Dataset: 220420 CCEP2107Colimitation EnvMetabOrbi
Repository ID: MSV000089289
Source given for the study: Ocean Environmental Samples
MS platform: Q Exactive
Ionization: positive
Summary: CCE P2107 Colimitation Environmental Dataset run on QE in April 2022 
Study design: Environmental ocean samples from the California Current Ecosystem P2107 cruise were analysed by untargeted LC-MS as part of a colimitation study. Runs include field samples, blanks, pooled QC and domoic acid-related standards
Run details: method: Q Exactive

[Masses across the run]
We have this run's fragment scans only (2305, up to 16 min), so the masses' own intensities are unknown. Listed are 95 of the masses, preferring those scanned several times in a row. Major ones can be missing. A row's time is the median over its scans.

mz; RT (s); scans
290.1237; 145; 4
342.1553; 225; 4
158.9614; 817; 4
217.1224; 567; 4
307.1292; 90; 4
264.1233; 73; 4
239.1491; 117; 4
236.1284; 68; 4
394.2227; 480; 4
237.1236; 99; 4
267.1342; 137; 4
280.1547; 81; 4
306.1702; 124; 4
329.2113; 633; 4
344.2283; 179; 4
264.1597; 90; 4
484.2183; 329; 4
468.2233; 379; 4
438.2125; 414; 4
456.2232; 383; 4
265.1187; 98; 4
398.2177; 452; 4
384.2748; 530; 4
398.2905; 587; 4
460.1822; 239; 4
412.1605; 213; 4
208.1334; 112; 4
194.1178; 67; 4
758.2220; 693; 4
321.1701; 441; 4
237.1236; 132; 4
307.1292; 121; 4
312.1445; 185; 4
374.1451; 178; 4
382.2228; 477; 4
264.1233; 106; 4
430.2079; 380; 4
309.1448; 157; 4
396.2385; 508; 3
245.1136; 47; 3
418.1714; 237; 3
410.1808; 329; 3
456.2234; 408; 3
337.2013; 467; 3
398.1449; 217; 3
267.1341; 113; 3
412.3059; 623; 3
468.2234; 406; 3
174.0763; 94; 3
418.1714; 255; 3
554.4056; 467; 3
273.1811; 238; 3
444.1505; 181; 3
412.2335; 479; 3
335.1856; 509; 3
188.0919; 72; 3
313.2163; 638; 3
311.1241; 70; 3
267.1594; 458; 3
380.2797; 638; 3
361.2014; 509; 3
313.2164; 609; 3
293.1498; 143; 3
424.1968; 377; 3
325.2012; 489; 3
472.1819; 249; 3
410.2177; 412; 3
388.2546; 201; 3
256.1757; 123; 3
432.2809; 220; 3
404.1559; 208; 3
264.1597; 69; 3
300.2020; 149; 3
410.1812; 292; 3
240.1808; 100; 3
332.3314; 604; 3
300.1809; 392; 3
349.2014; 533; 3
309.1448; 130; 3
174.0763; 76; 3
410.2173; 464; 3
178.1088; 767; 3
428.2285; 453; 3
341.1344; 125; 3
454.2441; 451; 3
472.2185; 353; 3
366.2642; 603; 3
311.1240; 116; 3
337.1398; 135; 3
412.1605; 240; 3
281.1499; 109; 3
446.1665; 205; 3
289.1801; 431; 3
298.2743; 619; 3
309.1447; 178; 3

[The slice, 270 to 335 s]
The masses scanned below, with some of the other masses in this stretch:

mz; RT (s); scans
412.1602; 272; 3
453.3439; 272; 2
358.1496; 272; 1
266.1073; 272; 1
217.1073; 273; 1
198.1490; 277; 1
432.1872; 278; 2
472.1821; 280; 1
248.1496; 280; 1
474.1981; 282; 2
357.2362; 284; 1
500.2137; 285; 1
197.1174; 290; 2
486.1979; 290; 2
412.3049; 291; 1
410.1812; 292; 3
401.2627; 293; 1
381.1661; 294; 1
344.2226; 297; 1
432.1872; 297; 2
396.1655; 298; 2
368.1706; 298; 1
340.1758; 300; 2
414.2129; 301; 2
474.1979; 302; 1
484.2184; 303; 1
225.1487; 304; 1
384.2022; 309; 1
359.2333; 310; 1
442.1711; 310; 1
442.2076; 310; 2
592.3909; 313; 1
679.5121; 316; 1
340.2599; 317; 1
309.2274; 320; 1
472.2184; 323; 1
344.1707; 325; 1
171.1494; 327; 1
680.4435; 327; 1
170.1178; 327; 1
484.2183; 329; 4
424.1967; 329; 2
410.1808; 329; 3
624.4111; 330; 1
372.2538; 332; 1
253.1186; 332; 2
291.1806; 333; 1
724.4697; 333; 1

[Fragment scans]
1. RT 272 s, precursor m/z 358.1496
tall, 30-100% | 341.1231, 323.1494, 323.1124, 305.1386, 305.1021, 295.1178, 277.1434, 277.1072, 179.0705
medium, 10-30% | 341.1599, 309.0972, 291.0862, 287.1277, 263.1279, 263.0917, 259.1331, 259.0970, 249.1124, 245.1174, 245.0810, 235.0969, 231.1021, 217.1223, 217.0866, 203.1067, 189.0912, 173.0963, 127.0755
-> C16H24NO8+; most likely C16H20O8 as [M+NH4]+. No structure assigned.
Peaks:
- 127.0755 = C7H11O2+
- 173.0963 = C12H13O+ loss of C4H11NO7
- 179.0705 = C10H11O3+ loss of C6H13NO5
- 189.0912 = C12H13O2+ loss of C4H11NO6
- 203.1067 = C13H15O2+ loss of C3H9NO6
- 217.0866 = C13H13O3+
- 217.1223 = C14H17O2+ loss of C2H7NO6
- 231.1021 = C14H15O3+
- 235.0969 = C13H15O4+ loss of C3H9NO4
- 245.0810 = C14H13O4+
- 245.1174 = C15H17O3+
- 249.1124 = C14H17O4+ loss of C2H7NO4
- 259.0970 = C15H15O4+
- 263.0917 = C14H15O5+
- 263.1279 = C15H19O4+ loss of CH5NO4
- 277.1072 = C15H17O5+
- 291.0862 = C15H15O6+
- 295.1178 = C15H19O6+ loss of CH5NO2
- 305.1021 = C16H17O6+ loss of 2 H2O + NH3
- 309.0972 = C15H17O7+
- 323.1124 = C16H19O7+ loss of H2O + NH3
- 341.1231 = C16H21O8+ loss of NH3

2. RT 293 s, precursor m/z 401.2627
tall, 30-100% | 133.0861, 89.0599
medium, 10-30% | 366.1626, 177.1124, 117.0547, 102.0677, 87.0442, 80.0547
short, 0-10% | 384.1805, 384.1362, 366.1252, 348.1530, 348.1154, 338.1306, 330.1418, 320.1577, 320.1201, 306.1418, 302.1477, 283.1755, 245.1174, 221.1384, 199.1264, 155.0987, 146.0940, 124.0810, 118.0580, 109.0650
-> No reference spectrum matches. Formula: undetermined. By mass alone: 133.0861 C6H13O3+, 117.0547 C5H9O3+, 89.0599 C4H9O2+, 87.0442 C4H7O2+. Commonly read as 133.0861 (polyethylene glycol unit), 89.0599 (polyethylene glycol unit), though other structures fit.

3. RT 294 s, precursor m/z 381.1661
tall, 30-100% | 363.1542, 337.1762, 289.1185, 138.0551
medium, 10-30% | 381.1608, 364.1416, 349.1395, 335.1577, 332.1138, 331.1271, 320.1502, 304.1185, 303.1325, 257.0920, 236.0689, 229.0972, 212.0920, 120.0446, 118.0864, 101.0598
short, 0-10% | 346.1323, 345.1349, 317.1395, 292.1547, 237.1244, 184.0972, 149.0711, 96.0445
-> C18H25N2O7+; most likely C18H24N2O7 as [M+H]+. No structure assigned.
Peaks:
- 96.0445 = C5H6NO+
- 101.0598 = C5H9O2+
- 118.0864 = C5H12NO2+
- 120.0446 = C7H6NO+
- 138.0551 = C7H8NO2+
- 149.0711 = C8H9N2O+
- 184.0972 = C9H14NO3+ loss of C9H11NO4
- 212.0920 = C10H14NO4+ loss of C8H11NO3
- 229.0972 = C13H13N2O2+ loss of C5H12O5
- 236.0689 = C12H12O5+•
- 237.1244 = C12H17N2O3+ loss of C6H8O4
- 289.1185 = C15H17N2O4+ loss of C3H8O3
- 292.1547 = C16H22NO4+ loss of C2H3NO3
- 303.1325 = C13H21NO7+•
- 304.1185 = C16H18NO5+ loss of C2H7NO2
- 320.1502 = C17H22NO5+ loss of CH3NO2
- 332.1138 = C17H18NO6+
- 337.1762 = C17H25N2O5+ loss of CO2
- 349.1395 = C17H21N2O6+ loss of CH4O

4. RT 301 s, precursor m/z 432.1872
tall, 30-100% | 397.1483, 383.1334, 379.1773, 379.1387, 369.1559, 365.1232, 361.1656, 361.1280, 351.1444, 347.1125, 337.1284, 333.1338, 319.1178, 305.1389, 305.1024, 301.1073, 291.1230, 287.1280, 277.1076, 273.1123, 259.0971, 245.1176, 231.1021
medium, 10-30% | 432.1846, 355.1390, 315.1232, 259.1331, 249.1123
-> C19H30NO10+; most likely C19H26O10 as [M+NH4]+. No structure assigned.
Peaks:
- 231.1021 = C14H15O3+
- 249.1123 = C14H17O4+ loss of C5H13NO6
- 259.1331 = C16H19O3+
- 273.1123 = C16H17O4+
- 287.1280 = C17H19O4+
- 291.1230 = C16H19O5+
- 301.1073 = C17H17O5+
- 305.1024 = C16H17O6+
- 305.1389 = C17H21O5+
- 315.1232 = C18H19O5+
- 319.1178 = C17H19O6+
- 333.1338 = C18H21O6+
- 337.1284 = C17H21O7+
- 347.1125 = C18H19O7+
- 351.1444 = C18H23O7+
- 355.1390 = C17H23O8+ loss of C2H7NO2
- 361.1280 = C19H21O7+
- 365.1232 = C18H21O8+
- 369.1559 = C18H25O8+ loss of CH5NO2
- 379.1387 = C19H23O8+ loss of 2 H2O + NH3
- 383.1334 = C18H23O9+
- 432.1846 = C19H30NO10+ (precursor)

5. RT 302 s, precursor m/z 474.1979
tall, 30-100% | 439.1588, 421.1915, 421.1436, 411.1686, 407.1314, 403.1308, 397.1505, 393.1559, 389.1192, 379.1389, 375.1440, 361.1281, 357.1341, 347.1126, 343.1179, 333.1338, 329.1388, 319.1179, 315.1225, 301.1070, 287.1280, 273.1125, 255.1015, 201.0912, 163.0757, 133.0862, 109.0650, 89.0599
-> C21H32NO11+; most likely C21H28O11 as [M+NH4]+. No structure assigned.
Peaks:
- 89.0599 = C4H9O2+
- 109.0650 = C7H9O+
- 133.0862 = C6H13O3+
- 163.0757 = C10H11O2+
- 201.0912 = C13H13O2+
- 255.1015 = C16H15O3+
- 315.1225 = C18H19O5+
- 329.1388 = C19H21O5+
- 333.1338 = C18H21O6+
- 343.1179 = C19H19O6+
- 347.1126 = C18H19O7+
- 357.1341 = C20H21O6+
- 361.1281 = C19H21O7+
- 375.1440 = C20H23O7+
- 379.1389 = C19H23O8+
- 393.1559 = C20H25O8+
- 397.1505 = C19H25O9+ loss of C2H7NO2

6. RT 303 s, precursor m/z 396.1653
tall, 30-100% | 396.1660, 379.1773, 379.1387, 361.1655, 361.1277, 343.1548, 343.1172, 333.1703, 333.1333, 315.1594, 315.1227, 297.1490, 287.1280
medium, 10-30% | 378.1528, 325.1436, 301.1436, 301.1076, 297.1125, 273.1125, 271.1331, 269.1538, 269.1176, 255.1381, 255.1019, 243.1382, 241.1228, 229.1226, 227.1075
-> C19H26NO8+; most likely C19H22O8 as [M+NH4]+. No structure assigned.
Peaks:
- 227.1075 = C15H15O2+ loss of C4H11NO6
- 229.1226 = C15H17O2+ loss of C4H9NO6
- 241.1228 = C16H17O2+ loss of C3H9NO6
- 243.1382 = C16H19O2+ loss of C3H7NO6
- 255.1019 = C16H15O3+
- 255.1381 = C17H19O2+ loss of C2H7NO6
- 269.1176 = C17H17O3+
- 269.1538 = C18H21O2+ loss of CH5NO6
- 271.1331 = C17H19O3+ loss of C2H7NO5
- 273.1125 = C16H17O4+ loss of C3H9NO4
- 287.1280 = C17H19O4+ loss of C2H7NO4
- 297.1125 = C18H17O4+
- 301.1076 = C17H17O5+
- 301.1436 = C18H21O4+ loss of CH5NO4
- 315.1227 = C18H19O5+
- 333.1333 = C18H21O6+ loss of CH5NO2
- 343.1172 = C19H19O6+ loss of 2 H2O + NH3
- 361.1277 = C19H21O7+ loss of H2O + NH3
- 379.1387 = C19H23O8+ loss of NH3
- 396.1660 = C19H26NO8+ (precursor)

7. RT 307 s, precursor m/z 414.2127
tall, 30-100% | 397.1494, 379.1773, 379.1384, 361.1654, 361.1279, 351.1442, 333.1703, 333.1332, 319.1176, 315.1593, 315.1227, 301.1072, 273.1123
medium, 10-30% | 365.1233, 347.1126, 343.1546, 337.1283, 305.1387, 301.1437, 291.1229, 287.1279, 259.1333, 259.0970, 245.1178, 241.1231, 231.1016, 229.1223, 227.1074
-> C20H32NO8+; most likely C20H28O8 as [M+NH4]+. No structure assigned.
Peaks:
- 227.1074 = C15H15O2+
- 287.1279 = C17H19O4+
- 301.1072 = C17H17O5+
- 301.1437 = C18H21O4+
- 305.1387 = C17H21O5+
- 315.1227 = C18H19O5+
- 315.1593 = C19H23O4+
- 319.1176 = C17H19O6+
- 333.1332 = C18H21O6+
- 333.1703 = C19H25O5+
- 337.1283 = C17H21O7+
- 343.1546 = C20H23O5+
- 351.1442 = C18H23O7+
- 361.1654 = C20H25O6+ loss of 2 H2O + NH3

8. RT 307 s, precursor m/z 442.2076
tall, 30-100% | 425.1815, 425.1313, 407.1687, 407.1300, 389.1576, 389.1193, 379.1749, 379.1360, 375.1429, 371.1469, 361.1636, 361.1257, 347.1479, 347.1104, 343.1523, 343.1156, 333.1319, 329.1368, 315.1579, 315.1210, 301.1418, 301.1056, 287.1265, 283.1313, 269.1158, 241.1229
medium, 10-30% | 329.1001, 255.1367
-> The ion is C21H32NO9+. This scan alone may not settle the call.

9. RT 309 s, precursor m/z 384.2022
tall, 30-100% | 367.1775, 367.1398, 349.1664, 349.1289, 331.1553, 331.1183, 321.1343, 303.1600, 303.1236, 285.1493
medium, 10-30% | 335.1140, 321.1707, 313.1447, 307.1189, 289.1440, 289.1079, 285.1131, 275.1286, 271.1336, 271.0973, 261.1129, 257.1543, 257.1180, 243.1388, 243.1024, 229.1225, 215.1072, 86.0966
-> C19H30NO7+; most likely C19H26O7 as [M+NH4]+. No structure assigned.
Peaks:
- 243.1388 = C16H19O2+
- 257.1180 = C16H17O3+
- 257.1543 = C17H21O2+
- 271.0973 = C16H15O4+
- 271.1336 = C17H19O3+
- 275.1286 = C16H19O4+
- 285.1131 = C17H17O4+
- 285.1493 = C18H21O3+
- 289.1079 = C16H17O5+
- 289.1440 = C17H21O4+
- 303.1236 = C17H19O5+
- 303.1600 = C18H23O4+
- 307.1189 = C16H19O6+
- 313.1447 = C19H21O4+
- 321.1343 = C17H21O6+
- 321.1707 = C18H25O5+ loss of CH5NO2
- 331.1553 = C19H23O5+ loss of 2 H2O + NH3

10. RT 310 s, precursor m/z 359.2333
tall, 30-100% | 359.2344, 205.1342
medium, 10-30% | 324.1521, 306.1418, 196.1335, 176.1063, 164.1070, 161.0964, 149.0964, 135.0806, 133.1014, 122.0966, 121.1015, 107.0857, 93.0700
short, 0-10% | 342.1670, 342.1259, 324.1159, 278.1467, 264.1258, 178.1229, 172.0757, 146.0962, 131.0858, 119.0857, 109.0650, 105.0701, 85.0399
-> C21H31N2O3+; most likely C21H30N2O3 as [M+H]+. No structure assigned.
Peaks:
- 85.0399 = C3H5N2O+
- 93.0700 = C7H9+
- 105.0701 = C8H9+
- 107.0857 = C8H11+
- 109.0650 = C7H9O+
- 119.0857 = C9H11+
- 121.1015 = C9H13+
- 122.0966 = C8H12N+
- 131.0858 = C10H11+
- 133.1014 = C10H13+
- 135.0806 = C9H11O+
- 146.0962 = C10H12N+
- 149.0964 = C10H13O+
- 161.0964 = C11H13O+ loss of C10H18N2O2
- 164.1070 = C10H14NO+ loss of C11H17NO2
- 172.0757 = C11H10NO+ loss of C10H21NO2
- 176.1063 = C11H14NO+ loss of C10H17NO2
- 178.1229 = C11H16NO+ loss of C10H15NO2
- 196.1335 = C11H18NO2+ loss of C10H13NO
- 205.1342 = C12H17N2O+ loss of C9H14O2
- 359.2344 = C21H31N2O3+ (precursor)

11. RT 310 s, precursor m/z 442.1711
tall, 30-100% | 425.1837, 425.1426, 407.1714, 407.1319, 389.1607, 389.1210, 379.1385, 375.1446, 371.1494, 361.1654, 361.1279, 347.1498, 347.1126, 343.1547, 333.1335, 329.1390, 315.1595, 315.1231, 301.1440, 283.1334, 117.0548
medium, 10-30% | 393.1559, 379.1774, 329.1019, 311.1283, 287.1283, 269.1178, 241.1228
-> C20H28NO10+; most likely C20H24O10 as [M+NH4]+. No structure assigned.
Peaks:
- 117.0548 = C5H9O3+
- 241.1228 = C16H17O2+
- 269.1178 = C17H17O3+
- 283.1334 = C18H19O3+
- 287.1283 = C17H19O4+ loss of C3H9NO6
- 301.1440 = C18H21O4+ loss of C2H7NO6
- 311.1283 = C19H19O4+
- 315.1231 = C18H19O5+
- 315.1595 = C19H23O4+ loss of CH5NO6
- 329.1019 = C18H17O6+
- 329.1390 = C19H21O5+
- 333.1335 = C18H21O6+ loss of C2H7NO4
- 347.1126 = C18H19O7+
- 347.1498 = C19H23O6+ loss of CH5NO4
- 361.1279 = C19H21O7+
- 379.1385 = C19H23O8+ loss of CH5NO2

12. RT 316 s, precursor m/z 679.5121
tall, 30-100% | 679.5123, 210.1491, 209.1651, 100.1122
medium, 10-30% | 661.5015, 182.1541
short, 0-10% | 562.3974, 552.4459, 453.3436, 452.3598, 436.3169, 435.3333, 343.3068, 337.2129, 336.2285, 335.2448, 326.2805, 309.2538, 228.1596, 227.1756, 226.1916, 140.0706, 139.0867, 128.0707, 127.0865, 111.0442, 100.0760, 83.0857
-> Tentatively O=C1CCCCC(=O)NCCCCCCNC(=O)CCCCC(=O)NCCCCCCNC(=O)CCCCC(=O)NCCCCCCN1 or a related isomer (C36H66N6O6, [M+H]+). Likely class: Lactams.
Peaks:
- 83.0857 = C6H11+
- 100.1122 = C6H14N+
- 111.0442 = C6H7O2+
- 127.0865 = C6H11N2O+
- 128.0707 = C6H10NO2+
- 139.0867 = C7H11N2O+
- 140.0706 = C7H10NO2+
- 182.1541 = C11H20NO+
- 209.1651 = C12H21N2O+
- 210.1491 = C12H20NO2+
- 226.1916 = C12H24N3O+
- 227.1756 = C12H23N2O2+
- 228.1596 = C12H22NO3+
- 309.2538 = C18H33N2O2+
- 326.2805 = C18H36N3O2+
- 336.2285 = C18H30N3O3+
- 337.2129 = C18H29N2O4+
- 343.3068 = C18H39N4O2+
- 435.3333 = C24H43N4O3+
- 436.3169 = C24H42N3O4+
- 452.3598 = C24H46N5O3+
- 453.3436 = C24H45N4O4+
- 661.5015 = C36H65N6O5+ loss of H2O
- 679.5123 = C36H67N6O6+ (precursor)
Ranked candidates for C36H66N6O6 [M+H]+:
- O=C1CCCCC(=O)NCCCCCCNC(=O)CCCCC(=O)NCCCCCCNC(=O)CCCCC(=O)NCCCCCCN1, p=35%
- not listed, p=65%

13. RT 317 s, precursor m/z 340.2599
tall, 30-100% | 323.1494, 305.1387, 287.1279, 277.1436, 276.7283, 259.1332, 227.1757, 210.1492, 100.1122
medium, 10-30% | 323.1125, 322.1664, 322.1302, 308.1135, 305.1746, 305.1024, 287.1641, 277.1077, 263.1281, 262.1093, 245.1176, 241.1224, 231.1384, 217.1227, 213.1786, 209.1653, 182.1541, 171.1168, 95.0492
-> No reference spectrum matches. Formula: undetermined. By mass alone: 100.1122 C6H14N+, 95.0492 C6H7O+.

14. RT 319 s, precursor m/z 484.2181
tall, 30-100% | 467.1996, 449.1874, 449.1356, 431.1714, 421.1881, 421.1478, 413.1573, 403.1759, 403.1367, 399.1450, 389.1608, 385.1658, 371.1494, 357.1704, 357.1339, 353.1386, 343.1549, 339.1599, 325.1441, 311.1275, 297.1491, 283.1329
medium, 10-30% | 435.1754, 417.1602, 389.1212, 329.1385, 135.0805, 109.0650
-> C23H34NO10+; most likely C23H30O10 as [M+NH4]+. No structure assigned.
Peaks:
- 109.0650 = C7H9O+
- 135.0805 = C9H11O+
- 325.1441 = C20H21O4+
- 339.1599 = C21H23O4+
- 343.1549 = C20H23O5+
- 353.1386 = C21H21O5+
- 357.1339 = C20H21O6+
- 357.1704 = C21H25O5+
- 371.1494 = C21H23O6+
- 385.1658 = C22H25O6+
- 389.1608 = C21H25O7+
- 399.1450 = C22H23O7+
- 403.1759 = C22H27O7+
- 431.1714 = C23H27O8+ loss of 2 H2O + NH3

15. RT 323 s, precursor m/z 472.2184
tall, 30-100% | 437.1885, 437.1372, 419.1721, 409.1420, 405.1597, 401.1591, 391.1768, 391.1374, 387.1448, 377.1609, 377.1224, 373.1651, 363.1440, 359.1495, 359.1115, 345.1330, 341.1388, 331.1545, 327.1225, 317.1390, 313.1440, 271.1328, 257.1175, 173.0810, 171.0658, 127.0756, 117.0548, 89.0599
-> C22H34NO10+; most likely C22H30O10 as [M+NH4]+. No structure assigned.
Peaks:
- 89.0599 = C4H9O2+
- 117.0548 = C5H9O3+
- 127.0756 = C7H11O2+
- 171.0658 = C8H11O4+
- 173.0810 = C8H13O4+
- 257.1175 = C16H17O3+
- 313.1440 = C19H21O4+
- 327.1225 = C19H19O5+
- 331.1545 = C19H23O5+
- 341.1388 = C20H21O5+
- 345.1330 = C19H21O6+
- 359.1495 = C20H23O6+
- 363.1440 = C19H23O7+
- 373.1651 = C21H25O6+
- 377.1224 = C19H21O8+
- 377.1609 = C20H25O7+
- 387.1448 = C21H23O7+
- 401.1591 = C22H25O7+

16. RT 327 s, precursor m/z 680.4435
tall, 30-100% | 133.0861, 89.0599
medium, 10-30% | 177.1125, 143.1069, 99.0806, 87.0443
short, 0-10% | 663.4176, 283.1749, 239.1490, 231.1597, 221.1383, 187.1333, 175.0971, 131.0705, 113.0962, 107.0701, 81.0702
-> Tentatively OCCOCCOCCOCCOCCOCCOCCCCOCCOCCOCCOCCOCCOCCOCCO or a related isomer (C30H62O15, [M+NH4]+). Likely class: Organooxygen compounds.
Peaks:
- 81.0702 = C6H9+
- 87.0443 = C4H7O2+
- 89.0599 = C4H9O2+
- 99.0806 = C6H11O+
- 113.0962 = C7H13O+
- 131.0705 = C6H11O3+
- 133.0861 = C6H13O3+
- 143.1069 = C8H15O2+
- 177.1125 = C8H17O4+
- 187.1333 = C10H19O3+
- 663.4176 = C30H63O15+ loss of NH3

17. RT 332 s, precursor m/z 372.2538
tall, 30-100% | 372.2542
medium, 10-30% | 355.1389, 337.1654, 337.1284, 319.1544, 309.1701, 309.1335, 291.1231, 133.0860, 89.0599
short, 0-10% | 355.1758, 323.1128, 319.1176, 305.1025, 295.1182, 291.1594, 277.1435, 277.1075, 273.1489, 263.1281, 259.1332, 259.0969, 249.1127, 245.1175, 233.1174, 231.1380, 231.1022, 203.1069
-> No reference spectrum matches. Formula: undetermined. By mass alone: 133.0860 C6H13O3+, 89.0599 C4H9O2+. Commonly read as 133.0860 (polyethylene glycol unit), 89.0599 (polyethylene glycol unit), though other structures fit.

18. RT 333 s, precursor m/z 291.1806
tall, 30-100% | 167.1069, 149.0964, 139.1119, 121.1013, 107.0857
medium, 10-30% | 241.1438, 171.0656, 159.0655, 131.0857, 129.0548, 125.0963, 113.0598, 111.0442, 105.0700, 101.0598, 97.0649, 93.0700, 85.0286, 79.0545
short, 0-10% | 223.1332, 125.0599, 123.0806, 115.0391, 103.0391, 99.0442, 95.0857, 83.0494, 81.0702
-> C14H27O6+; most likely C14H26O6 as [M+H]+. No structure assigned.
Peaks:
- 79.0545 = C6H7+
- 81.0702 = C6H9+
- 83.0494 = C5H7O+
- 85.0286 = C4H5O2+
- 93.0700 = C7H9+
- 95.0857 = C7H11+ loss of C7H16O6
- 97.0649 = C6H9O+ loss of C8H18O5
- 99.0442 = C5H7O2+ loss of C9H20O4
- 101.0598 = C5H9O2+ loss of C9H18O4
- 103.0391 = C4H7O3+ loss of C10H20O3
- 105.0700 = C8H9+
- 107.0857 = C8H11+
- 111.0442 = C6H7O2+
- 113.0598 = C6H9O2+ loss of C8H18O4
- 115.0391 = C5H7O3+ loss of C9H20O3
- 121.1013 = C9H13+
- 123.0806 = C8H11O+
- 125.0599 = C7H9O2+
- 125.0963 = C8H13O+ loss of C6H14O5
- 129.0548 = C6H9O3+ loss of C8H18O3
- 131.0857 = C10H11+
- 139.1119 = C9H15O+ loss of C5H12O5
- 149.0964 = C10H13O+
- 159.0655 = C7H11O4+ loss of C7H16O2
- 223.1332 = C13H19O3+
- 241.1438 = C13H21O4+

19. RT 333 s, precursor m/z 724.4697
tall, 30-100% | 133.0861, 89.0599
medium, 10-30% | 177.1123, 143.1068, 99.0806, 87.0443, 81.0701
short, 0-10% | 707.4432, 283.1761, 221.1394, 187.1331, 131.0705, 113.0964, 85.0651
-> C32H70NO16+; most likely C32H66O16 as [M+NH4]+. No structure assigned. Likely class: Organooxygen compounds.
Peaks:
- 81.0701 = C6H9+
- 87.0443 = C4H7O2+
- 89.0599 = C4H9O2+
- 99.0806 = C6H11O+
- 131.0705 = C6H11O3+
- 133.0861 = C6H13O3+
- 143.1068 = C8H15O2+
- 177.1123 = C8H17O4+
- 187.1331 = C10H19O3+

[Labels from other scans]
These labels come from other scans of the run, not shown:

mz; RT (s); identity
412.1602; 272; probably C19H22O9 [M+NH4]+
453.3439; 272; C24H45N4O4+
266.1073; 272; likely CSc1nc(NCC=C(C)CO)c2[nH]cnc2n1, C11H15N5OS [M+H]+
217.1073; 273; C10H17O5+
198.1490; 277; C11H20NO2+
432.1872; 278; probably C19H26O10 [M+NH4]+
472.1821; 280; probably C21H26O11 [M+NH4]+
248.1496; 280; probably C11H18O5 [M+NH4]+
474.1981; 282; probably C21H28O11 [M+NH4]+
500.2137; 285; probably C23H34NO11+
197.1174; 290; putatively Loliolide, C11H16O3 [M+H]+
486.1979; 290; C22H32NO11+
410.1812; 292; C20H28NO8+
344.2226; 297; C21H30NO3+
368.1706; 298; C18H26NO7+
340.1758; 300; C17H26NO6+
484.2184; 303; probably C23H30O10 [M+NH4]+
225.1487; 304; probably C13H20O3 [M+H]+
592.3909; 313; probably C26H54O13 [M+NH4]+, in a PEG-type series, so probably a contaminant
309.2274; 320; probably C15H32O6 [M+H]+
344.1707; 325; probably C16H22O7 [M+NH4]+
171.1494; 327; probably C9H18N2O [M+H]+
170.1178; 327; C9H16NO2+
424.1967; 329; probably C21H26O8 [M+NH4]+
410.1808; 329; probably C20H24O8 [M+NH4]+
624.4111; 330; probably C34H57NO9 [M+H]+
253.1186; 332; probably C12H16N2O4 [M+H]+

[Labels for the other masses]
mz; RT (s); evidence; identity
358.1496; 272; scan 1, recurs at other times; probably C16H20O8 [M+NH4]+ (perhaps background, or a peak's tail)
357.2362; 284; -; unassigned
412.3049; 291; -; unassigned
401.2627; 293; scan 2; unassigned
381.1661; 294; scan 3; probably C18H24N2O7 [M+H]+
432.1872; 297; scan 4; probably C19H26O10 [M+NH4]+
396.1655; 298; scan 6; probably C19H22O8 [M+NH4]+
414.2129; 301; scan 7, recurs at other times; probably C20H28O8 [M+NH4]+ (perhaps background, or a peak's tail)
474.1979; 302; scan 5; probably C21H28O11 [M+NH4]+
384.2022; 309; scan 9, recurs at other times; probably C19H26O7 [M+NH4]+ (perhaps background, or a peak's tail)
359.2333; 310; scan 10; probably C21H30N2O3 [M+H]+
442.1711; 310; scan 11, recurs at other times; probably C20H24O10 [M+NH4]+ (perhaps background, or a peak's tail)
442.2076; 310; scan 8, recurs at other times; probably C21H32NO9+ (perhaps background, or a peak's tail)
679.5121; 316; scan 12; tentatively O=C1CCCCC(=O)NCCCCCCNC(=O)CCCCC(=O)NCCCCCCNC(=O)CCCCC(=O)NCCCCCCN1 or an isomer, C36H66N6O6 [M+H]+, usually a lab contaminant
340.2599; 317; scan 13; unassigned
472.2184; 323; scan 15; probably C22H30O10 [M+NH4]+
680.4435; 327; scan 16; tentatively OCCOCCOCCOCCOCCOCCOCCCCOCCOCCOCCOCCOCCOCCOCCO or an isomer, C30H62O15 [M+NH4]+, usually a lab contaminant
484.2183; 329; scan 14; probably C23H30O10 [M+NH4]+
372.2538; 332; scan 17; unassigned
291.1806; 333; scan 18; probably C14H26O6 [M+H]+
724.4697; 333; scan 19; probably C32H66O16 [M+NH4]+, in a PEG-type series, so probably a contaminant